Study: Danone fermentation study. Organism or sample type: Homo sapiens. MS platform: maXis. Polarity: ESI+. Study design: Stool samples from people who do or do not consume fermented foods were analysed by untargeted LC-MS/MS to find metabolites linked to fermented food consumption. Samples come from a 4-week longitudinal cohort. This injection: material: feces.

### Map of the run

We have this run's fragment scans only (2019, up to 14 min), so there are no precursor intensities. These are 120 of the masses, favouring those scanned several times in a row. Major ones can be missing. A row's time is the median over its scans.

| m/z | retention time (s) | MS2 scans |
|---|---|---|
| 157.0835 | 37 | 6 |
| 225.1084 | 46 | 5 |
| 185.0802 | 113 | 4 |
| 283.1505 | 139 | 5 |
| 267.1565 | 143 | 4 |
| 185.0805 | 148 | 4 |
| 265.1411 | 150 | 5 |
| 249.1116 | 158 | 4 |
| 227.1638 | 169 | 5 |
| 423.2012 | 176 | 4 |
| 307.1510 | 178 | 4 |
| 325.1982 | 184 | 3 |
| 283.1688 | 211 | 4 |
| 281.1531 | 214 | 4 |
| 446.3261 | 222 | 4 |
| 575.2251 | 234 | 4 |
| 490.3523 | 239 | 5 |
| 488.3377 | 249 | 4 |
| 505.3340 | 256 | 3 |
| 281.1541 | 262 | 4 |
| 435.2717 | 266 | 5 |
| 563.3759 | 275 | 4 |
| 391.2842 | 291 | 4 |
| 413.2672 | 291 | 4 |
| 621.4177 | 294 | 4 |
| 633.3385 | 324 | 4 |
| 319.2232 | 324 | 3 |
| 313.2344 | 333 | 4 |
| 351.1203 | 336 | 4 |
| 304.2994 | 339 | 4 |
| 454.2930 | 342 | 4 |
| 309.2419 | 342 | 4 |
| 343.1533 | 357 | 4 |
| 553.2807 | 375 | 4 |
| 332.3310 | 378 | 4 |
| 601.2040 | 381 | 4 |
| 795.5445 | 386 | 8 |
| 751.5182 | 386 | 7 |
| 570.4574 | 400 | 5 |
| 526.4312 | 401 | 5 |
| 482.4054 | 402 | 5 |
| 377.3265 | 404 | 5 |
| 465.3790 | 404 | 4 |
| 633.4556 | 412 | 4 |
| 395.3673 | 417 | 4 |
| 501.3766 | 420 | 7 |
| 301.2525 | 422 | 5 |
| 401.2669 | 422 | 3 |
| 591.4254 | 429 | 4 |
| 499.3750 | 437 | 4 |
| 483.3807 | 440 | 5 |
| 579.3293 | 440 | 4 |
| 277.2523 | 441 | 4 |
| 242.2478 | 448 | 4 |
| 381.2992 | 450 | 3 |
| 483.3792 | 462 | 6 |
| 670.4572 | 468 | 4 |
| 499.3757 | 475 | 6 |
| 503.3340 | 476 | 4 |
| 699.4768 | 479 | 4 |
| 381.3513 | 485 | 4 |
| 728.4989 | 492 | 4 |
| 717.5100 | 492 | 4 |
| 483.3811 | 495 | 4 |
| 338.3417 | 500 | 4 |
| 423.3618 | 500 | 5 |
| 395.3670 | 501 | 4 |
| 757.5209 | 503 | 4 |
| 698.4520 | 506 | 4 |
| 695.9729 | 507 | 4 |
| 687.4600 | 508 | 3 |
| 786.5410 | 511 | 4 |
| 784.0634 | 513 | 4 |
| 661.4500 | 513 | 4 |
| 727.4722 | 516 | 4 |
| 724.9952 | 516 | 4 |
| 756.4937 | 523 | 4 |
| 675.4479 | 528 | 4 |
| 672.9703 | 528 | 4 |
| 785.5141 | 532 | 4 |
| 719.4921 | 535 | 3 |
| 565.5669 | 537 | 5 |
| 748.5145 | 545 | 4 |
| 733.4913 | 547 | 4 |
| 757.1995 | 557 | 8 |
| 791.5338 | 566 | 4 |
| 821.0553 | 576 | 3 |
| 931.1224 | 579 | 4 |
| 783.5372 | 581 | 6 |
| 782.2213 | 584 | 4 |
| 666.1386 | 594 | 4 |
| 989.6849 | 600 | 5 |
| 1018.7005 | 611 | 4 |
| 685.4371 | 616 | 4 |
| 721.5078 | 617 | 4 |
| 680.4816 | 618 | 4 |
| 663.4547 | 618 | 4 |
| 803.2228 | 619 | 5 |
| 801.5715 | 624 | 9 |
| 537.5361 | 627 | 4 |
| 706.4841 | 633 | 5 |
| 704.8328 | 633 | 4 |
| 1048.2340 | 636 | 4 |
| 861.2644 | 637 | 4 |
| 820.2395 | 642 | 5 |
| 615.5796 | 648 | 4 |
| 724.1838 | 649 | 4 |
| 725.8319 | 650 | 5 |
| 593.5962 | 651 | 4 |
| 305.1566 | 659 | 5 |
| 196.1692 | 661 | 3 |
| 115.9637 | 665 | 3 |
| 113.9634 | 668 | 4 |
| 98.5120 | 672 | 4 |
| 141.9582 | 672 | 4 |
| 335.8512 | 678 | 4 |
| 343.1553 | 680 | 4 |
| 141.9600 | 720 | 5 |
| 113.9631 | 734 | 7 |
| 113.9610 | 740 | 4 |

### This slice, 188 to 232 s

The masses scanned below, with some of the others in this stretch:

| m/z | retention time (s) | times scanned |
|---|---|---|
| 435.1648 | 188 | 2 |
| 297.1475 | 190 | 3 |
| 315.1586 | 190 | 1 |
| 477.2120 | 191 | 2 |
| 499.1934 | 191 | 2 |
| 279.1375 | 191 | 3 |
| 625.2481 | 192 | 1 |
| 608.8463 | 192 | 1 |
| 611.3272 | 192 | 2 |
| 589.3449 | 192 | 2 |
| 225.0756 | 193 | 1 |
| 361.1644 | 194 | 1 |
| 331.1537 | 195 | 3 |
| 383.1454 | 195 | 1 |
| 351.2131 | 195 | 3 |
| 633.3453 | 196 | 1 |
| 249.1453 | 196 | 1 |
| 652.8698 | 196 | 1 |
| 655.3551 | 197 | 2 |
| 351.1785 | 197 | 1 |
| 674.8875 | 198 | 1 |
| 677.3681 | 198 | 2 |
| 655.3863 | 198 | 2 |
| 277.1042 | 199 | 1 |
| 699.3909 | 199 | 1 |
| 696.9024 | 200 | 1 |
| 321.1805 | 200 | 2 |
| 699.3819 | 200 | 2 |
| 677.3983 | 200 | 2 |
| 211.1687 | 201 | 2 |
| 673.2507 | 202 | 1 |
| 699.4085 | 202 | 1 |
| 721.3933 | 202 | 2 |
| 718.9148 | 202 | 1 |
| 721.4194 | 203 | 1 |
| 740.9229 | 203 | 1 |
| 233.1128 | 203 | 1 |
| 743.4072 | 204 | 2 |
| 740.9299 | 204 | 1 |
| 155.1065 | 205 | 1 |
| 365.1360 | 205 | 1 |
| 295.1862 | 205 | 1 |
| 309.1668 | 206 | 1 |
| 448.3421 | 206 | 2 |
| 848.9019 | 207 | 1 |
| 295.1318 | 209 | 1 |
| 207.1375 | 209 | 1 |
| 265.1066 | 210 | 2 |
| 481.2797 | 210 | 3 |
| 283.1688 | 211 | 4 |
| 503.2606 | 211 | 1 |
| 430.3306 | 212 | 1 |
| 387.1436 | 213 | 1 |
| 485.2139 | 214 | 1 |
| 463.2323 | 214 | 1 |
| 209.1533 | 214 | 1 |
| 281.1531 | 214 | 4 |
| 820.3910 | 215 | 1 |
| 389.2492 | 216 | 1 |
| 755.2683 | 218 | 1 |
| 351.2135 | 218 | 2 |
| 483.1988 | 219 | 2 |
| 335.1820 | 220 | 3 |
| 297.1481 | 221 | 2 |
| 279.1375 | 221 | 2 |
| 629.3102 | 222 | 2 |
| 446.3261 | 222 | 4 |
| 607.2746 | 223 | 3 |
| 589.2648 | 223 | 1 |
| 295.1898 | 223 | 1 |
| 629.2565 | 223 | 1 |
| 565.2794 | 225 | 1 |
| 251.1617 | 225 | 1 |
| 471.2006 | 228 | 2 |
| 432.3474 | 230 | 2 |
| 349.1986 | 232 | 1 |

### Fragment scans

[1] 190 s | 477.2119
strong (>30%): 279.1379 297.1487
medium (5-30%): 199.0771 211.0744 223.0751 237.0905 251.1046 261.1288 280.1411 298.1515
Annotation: C25H33O9+; most likely C25H32O9 as [M+H]+. No structure assigned.

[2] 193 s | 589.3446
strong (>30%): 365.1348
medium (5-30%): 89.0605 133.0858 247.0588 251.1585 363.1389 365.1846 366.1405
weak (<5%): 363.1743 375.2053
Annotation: Best ion formula, uncertain: C26H53O14+. This scan alone may not settle the call. Some main peaks are unassigned, so the spectrum may be mixed.

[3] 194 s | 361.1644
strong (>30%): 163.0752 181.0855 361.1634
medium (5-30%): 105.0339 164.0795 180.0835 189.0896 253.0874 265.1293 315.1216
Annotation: The ion is C20H25O6+.

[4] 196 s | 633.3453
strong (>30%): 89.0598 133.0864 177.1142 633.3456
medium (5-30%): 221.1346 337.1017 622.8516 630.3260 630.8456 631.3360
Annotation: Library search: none. No confident formula. Low-mass fragments fit 133.0864 C6H13O3+, 89.0598 C4H9O2+. Often a marker: 133.0864 (polyethylene glycol unit), 89.0598 (polyethylene glycol unit); isomers are possible.

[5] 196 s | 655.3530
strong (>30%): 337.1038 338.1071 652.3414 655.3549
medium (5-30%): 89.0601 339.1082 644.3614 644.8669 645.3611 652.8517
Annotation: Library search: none. No confident formula. Low-mass fragments fit 89.0601 C4H9O2+. Often a marker: 89.0601 (polyethylene glycol unit); isomers are possible.

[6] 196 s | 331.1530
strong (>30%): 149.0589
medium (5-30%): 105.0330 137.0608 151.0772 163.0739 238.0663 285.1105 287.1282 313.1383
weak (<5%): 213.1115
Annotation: C19H23O5+; most likely C19H22O5 as [M+H]+. No structure assigned. This scan alone may not settle the call.

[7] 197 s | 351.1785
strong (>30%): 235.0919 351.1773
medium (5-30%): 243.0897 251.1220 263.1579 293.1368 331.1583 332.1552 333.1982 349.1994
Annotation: Best ion formula, uncertain: C17H28NaO6+. This scan alone may not settle the call.

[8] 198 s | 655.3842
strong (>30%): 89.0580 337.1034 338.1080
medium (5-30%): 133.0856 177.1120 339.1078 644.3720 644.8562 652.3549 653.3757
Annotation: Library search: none. No confident formula.

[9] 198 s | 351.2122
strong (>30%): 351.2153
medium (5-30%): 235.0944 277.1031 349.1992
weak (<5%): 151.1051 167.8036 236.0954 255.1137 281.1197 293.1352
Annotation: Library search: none. No confident formula.

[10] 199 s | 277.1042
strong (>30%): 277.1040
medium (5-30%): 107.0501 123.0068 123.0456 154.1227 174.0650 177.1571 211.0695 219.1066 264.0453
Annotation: The ion is C13H18NaO5+. This ion alone may not settle the call.

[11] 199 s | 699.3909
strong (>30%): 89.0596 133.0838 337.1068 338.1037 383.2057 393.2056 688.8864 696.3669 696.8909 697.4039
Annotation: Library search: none. No confident formula. Low-mass fragments fit 89.0596 C4H9O2+. Often a marker: 89.0596 (polyethylene glycol unit); isomers are possible.

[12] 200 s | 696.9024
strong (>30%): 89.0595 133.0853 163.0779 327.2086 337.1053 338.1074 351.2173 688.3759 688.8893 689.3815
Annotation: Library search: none. No confident formula. Low-mass fragments fit 89.0595 C4H9O2+. Often a marker: 89.0595 (polyethylene glycol unit); isomers are possible.

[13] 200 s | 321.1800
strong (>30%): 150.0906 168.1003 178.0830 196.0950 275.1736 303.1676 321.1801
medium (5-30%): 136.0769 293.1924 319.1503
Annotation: The ion is C17H25N2O4+. This scan alone may not settle the call.

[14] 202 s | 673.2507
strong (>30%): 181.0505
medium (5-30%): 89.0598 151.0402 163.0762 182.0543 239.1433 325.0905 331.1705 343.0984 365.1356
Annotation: Best ion formula, uncertain: C34H41O14+. This scan alone may not settle the call.

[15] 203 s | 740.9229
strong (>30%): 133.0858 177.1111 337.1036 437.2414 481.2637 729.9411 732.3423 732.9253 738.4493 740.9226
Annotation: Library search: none. No confident formula. Low-mass fragments fit 133.0858 C6H13O3+. Often a marker: 133.0858 (polyethylene glycol unit); isomers are possible.

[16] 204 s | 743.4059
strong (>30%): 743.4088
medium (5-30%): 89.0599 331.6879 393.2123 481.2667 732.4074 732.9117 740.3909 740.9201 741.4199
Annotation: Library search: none. No confident formula. Low-mass fragments fit 89.0599 C4H9O2+. Often a marker: 89.0599 (polyethylene glycol unit); isomers are possible.

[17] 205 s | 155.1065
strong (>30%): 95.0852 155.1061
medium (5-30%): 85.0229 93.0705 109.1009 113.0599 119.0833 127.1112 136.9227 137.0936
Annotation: C9H15O2+; most likely C9H14O2 as [M+H]+. No structure assigned. This scan alone may not settle the call.
Structure candidates for C9H14O2 [M+H]+, most likely first:
13% 5-pent-1-enyloxolan-2-one, CCCC=CC1CCC(=O)O1
4% 5-(3-methylbut-1-enyl)oxolan-2-one, CC(C)C=CC1CCC(=O)O1
83% other

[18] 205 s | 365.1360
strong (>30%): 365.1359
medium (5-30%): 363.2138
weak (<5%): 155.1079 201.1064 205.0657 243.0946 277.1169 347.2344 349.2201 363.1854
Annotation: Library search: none. No confident formula.

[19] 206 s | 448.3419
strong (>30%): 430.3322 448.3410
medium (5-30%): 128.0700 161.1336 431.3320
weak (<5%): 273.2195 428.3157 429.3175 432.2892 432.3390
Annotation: The ion is C27H46NO4+. This scan alone may not settle the call.

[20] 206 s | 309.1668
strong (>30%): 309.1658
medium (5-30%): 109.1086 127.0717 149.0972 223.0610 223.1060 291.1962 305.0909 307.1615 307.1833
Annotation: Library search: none. No confident formula.

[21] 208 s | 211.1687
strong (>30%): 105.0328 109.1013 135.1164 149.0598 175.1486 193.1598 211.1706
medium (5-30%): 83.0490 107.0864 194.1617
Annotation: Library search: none. No confident formula. Low-mass fragments fit 135.1164 C10H15+, 109.1013 C8H13+.

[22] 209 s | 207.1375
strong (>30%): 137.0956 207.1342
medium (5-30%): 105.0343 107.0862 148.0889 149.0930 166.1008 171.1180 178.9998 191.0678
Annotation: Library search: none. No confident formula. Low-mass fragments fit 107.0862 C8H11+.

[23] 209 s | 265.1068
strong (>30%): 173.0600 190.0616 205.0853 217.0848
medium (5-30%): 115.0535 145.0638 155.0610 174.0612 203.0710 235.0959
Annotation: The ion is C14H17O5+.

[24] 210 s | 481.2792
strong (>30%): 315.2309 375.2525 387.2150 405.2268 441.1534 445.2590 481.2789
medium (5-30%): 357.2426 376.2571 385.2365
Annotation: C26H41O8+; most likely C26H40O8 as [M+H]+. No structure assigned.

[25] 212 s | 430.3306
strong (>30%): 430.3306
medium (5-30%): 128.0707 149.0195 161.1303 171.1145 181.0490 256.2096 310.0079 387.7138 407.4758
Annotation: Best ion formula, uncertain: C27H44NO3+.

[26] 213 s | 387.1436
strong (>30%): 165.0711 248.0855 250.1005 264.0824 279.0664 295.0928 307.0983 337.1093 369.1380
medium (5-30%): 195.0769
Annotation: Best ion formula, uncertain: C21H23O7+. This scan alone may not settle the call.

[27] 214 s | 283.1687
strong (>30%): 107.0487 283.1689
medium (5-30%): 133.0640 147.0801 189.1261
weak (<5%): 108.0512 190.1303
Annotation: The ion is C19H23O2+.

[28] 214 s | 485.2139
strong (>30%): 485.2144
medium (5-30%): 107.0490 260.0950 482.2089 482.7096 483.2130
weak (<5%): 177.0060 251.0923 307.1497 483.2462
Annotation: Best ion formula, uncertain: C25H34NaO8+. This scan alone may not settle the call.

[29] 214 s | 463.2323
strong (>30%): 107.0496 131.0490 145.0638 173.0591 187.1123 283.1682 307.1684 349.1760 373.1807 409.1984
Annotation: Assigned ions: 283.1682 C19H23O2+, 131.0490 C9H7O+, 107.0496 C7H7O+. C25H35O8+; most likely C25H34O8 as [M+H]+. No structure assigned.
Structure candidates for C25H34O8 [M+H]+, most likely first:
10% OCC1OC(OC(CCCCc2ccc(O)cc2)CCc2ccc(O)cc2)C(O)C(O)C1O
90% other

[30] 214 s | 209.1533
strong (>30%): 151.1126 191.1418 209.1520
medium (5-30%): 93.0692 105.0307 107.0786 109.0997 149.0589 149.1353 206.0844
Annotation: C13H21O2+; most likely C13H20O2 as [M+H]+. No structure assigned.

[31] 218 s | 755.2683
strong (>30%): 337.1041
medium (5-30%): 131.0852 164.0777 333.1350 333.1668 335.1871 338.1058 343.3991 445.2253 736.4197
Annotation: Peaks explained: 337.1041 C18H18NaO5+, 333.1668 C17H26NaO5+, 131.0852 C10H11+. Best ion formula, uncertain: C40H44NaO13+.
Structure candidates for C40H44O13 [M+Na]+, most likely first:
10% COc1cccc2oc3c4c(cc(OC)c3c(=O)c12)OC(C)(C)C(OC(=O)C12CCC(C)(C(=O)O1)C2(C)C)C4OC(=O)C12CCC(C)(C(=O)O1)C2(C)C
9% COc1ccc2oc3c4c(cc(OC)c3c(=O)c2c1)OC(C)(C)C(OC(=O)C12CCC(C)(C(=O)O1)C2(C)C)C4OC(=O)C12CCC(C)(C(=O)O1)C2(C)C
6% COc1cccc2c(=O)c3c(OC)cc4c(c3oc12)C(OC(=O)C12CCC(C)(C(=O)O1)C2(C)C)C(OC(=O)C12CCC(C)(C(=O)O1)C2(C)C)C(C)(C)O4
4% COc1ccc2c(=O)c3c(OC)cc4c(c3oc2c1)C(OC(=O)C12CCC(C)(C(=O)O1)C2(C)C)C(OC(=O)C12CCC(C)(C(=O)O1)C2(C)C)C(C)(C)O4
71% other

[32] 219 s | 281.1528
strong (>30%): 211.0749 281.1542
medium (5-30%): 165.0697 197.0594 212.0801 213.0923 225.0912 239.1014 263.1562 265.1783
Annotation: The ion is C19H21O2+.
Structure candidates for C19H20O2 [M+H]+, most likely first:
46% 4-O-Methylhonokiol, C=CCc1ccc(O)c(-c2ccc(OC)c(CC=C)c2)c1
6% 6-prop-2-enoxy-1,5-bis(prop-2-enyl)naphthalen-2-ol, C=CCOc1ccc2c(CC=C)c(O)ccc2c1CC=C
6% [1,1'-Biphenyl]-4-ol, 2'-methoxy-3,5'-di-2-propenyl-, C=CCc1ccc(OC)c(-c2ccc(O)c(CC=C)c2)c1
42% other

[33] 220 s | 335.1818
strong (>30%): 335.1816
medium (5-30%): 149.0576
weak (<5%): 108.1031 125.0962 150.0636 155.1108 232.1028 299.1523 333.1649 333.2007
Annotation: Best ion formula, uncertain: C17H28NaO5+. This ion alone may not settle the call.

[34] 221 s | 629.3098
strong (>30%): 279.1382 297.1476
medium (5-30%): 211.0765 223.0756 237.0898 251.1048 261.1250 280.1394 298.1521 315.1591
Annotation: The ion is C38H45O8+.

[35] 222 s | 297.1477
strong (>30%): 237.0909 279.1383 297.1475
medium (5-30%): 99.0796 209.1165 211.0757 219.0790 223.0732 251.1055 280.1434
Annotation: C19H21O3+; most likely C19H20O3 as [M+H]+. No structure assigned.

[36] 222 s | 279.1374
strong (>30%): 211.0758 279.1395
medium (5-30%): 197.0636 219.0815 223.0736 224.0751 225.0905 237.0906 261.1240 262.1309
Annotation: Comes out with scan 35, and the two masses fit one molecule, C19H20O3, as [M+H]+ there and [M+H-H2O]+ here. So this ion is probably C19H19O2+.

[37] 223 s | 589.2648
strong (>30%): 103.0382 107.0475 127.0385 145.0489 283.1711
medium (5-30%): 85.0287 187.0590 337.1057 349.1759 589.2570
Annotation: The ion is C31H41O11+. This scan alone may not settle the call.

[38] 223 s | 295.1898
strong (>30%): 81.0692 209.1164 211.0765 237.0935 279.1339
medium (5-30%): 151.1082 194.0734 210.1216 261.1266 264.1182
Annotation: The ion is C17H27O4+. Some main peaks are unassigned, so the spectrum may be mixed.

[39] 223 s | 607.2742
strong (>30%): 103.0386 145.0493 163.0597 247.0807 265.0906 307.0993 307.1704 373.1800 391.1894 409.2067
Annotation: C31H43O12+; most likely C31H42O12 as [M+H]+. No structure assigned.

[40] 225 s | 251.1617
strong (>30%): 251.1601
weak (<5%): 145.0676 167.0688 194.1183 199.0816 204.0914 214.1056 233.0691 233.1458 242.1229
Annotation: Best ion formula, uncertain: C13H24NaO3+. This scan alone may not settle the call.

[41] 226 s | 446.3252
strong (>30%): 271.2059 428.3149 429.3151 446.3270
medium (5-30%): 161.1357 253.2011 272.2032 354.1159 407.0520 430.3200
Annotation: The ion is C27H44NO4+. Class: Steroids and steroid derivatives.

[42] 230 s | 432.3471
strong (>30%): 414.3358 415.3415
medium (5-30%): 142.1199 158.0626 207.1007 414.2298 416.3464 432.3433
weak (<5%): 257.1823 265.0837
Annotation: Fragment formulas: 414.3358 C27H44NO2+, 207.1007 C12H15O3+. The ion is C27H46NO3+.

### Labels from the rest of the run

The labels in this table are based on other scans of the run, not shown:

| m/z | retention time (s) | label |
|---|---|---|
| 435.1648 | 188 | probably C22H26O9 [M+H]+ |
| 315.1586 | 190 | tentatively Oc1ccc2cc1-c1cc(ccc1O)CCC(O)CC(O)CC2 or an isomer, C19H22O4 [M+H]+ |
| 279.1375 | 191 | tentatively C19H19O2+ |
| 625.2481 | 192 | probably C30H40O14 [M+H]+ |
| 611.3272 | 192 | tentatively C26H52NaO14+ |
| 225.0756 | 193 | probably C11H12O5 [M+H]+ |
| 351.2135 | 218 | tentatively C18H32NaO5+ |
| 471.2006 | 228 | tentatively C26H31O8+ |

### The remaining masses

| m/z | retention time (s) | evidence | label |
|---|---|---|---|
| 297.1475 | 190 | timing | probably [M+H-H2O]+ of the molecule that gives 315.1586 (tentatively Oc1ccc2cc1-c1cc(ccc1O)CCC(O)CC(O)CC2 or an isomer) |
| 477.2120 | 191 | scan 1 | probably C25H32O9 [M+H]+ |
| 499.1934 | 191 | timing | probably [M+Na]+ of the molecule that gives 477.2120 (C25H32O9) |
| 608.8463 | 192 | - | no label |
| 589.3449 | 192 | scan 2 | tentatively C26H53O14+ (the spectrum may be mixed) |
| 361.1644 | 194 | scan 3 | C20H25O6+ |
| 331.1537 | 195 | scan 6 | probably C19H22O5 [M+H]+ |
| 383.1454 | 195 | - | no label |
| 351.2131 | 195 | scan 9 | no label |
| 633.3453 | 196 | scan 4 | no label |
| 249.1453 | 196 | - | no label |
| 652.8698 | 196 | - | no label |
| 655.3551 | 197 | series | likely an ethoxylated polymer, in a series 44.026 Da apart in neutral mass |
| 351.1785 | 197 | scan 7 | tentatively C17H28NaO6+ |
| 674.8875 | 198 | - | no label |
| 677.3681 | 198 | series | likely an ethoxylated polymer, in a series 44.026 Da apart in neutral mass |
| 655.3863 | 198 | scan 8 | no label |
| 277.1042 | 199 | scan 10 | probably C13H18NaO5+ |
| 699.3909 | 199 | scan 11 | no label |
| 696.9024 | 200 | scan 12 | no label |
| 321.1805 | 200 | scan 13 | probably C17H25N2O4+ |
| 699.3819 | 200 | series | likely an ethoxylated polymer, in a series 44.026 Da apart in neutral mass |
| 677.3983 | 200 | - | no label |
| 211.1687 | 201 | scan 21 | no label |
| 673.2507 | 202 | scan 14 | tentatively C34H41O14+ |
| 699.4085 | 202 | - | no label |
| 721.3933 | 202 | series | likely an ethoxylated polymer, in a series 44.026 Da apart in neutral mass |
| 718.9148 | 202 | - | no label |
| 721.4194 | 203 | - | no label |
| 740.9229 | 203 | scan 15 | no label |
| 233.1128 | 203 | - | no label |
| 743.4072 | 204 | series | likely an ethoxylated polymer, in a series 44.026 Da apart in neutral mass |
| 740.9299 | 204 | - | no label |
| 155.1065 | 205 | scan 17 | probably C9H14O2 [M+H]+ |
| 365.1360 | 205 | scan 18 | no label |
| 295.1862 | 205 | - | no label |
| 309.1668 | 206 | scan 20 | no label |
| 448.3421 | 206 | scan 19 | probably C27H46NO4+ |
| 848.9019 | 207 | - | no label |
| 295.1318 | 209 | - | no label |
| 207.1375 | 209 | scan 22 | no label |
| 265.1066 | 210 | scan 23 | C14H17O5+ |
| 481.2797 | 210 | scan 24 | probably C26H40O8 [M+H]+ |
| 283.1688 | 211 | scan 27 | C19H23O2+ |
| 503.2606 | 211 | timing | probably [M+Na]+ of the molecule that gives 481.2797 (C26H40O8) |
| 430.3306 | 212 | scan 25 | tentatively C27H44NO3+ |
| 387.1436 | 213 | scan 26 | tentatively C21H23O7+ |
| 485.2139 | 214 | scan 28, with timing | probably [M+Na]+ of the molecule that gives 463.2323 (C25H34O8) |
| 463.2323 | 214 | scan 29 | probably C25H34O8 [M+H]+ |
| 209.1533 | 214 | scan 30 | probably C13H20O2 [M+H]+ |
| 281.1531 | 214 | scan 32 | C19H21O2+ |
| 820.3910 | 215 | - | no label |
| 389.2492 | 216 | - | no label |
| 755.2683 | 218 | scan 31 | tentatively C40H44NaO13+ |
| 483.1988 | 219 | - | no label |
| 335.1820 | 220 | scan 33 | tentatively C17H28NaO5+ |
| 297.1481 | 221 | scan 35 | probably C19H20O3 [M+H]+ |
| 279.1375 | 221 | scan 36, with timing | probably [M+H-H2O]+ of the molecule that gives 297.1481 (C19H20O3) |
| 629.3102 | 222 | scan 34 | C38H45O8+ |
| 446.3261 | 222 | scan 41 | C27H44NO4+ |
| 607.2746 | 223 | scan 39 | probably C31H42O12 [M+H]+ |
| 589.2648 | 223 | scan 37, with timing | probably [M+H-H2O]+ of the molecule that gives 607.2746 (C31H42O12) |
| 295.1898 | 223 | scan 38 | probably C17H27O4+ (the spectrum may be mixed) |
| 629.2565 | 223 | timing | probably [M+Na]+ of the molecule that gives 607.2746 (C31H42O12) |
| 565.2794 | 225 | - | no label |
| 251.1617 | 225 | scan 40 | tentatively C13H24NaO3+ |
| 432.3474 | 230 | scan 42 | C27H46NO3+ |
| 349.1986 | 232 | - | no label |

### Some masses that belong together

- At 190 s, 2 masses probably come from one molecule, tentatively Oc1ccc2cc1-c1cc(ccc1O)CCC(O)CC(O)CC2 or an isomer (C19H22O4): 315.1586 [M+H]+ and 297.1475 [M+H-H2O]+.
- At 191 s, 2 masses probably come from one molecule, C25H32O9: 477.2120 [M+H]+ and 499.1934 [M+Na]+.
- At 210 s, 2 masses probably come from one molecule, C26H40O8: 481.2797 [M+H]+ and 503.2606 [M+Na]+.
- At 214 s, 2 masses probably come from one molecule, C25H34O8: 463.2323 [M+H]+ and 485.2139 [M+Na]+.
- At 221 s, 2 masses probably come from one molecule, C19H20O3: 297.1481 [M+H]+ and 279.1375 [M+H-H2O]+.
- At 223 s, 3 masses probably come from one molecule, C31H42O12: 607.2746 [M+H]+, 629.2565 [M+Na]+ and 589.2648 [M+H-H2O]+.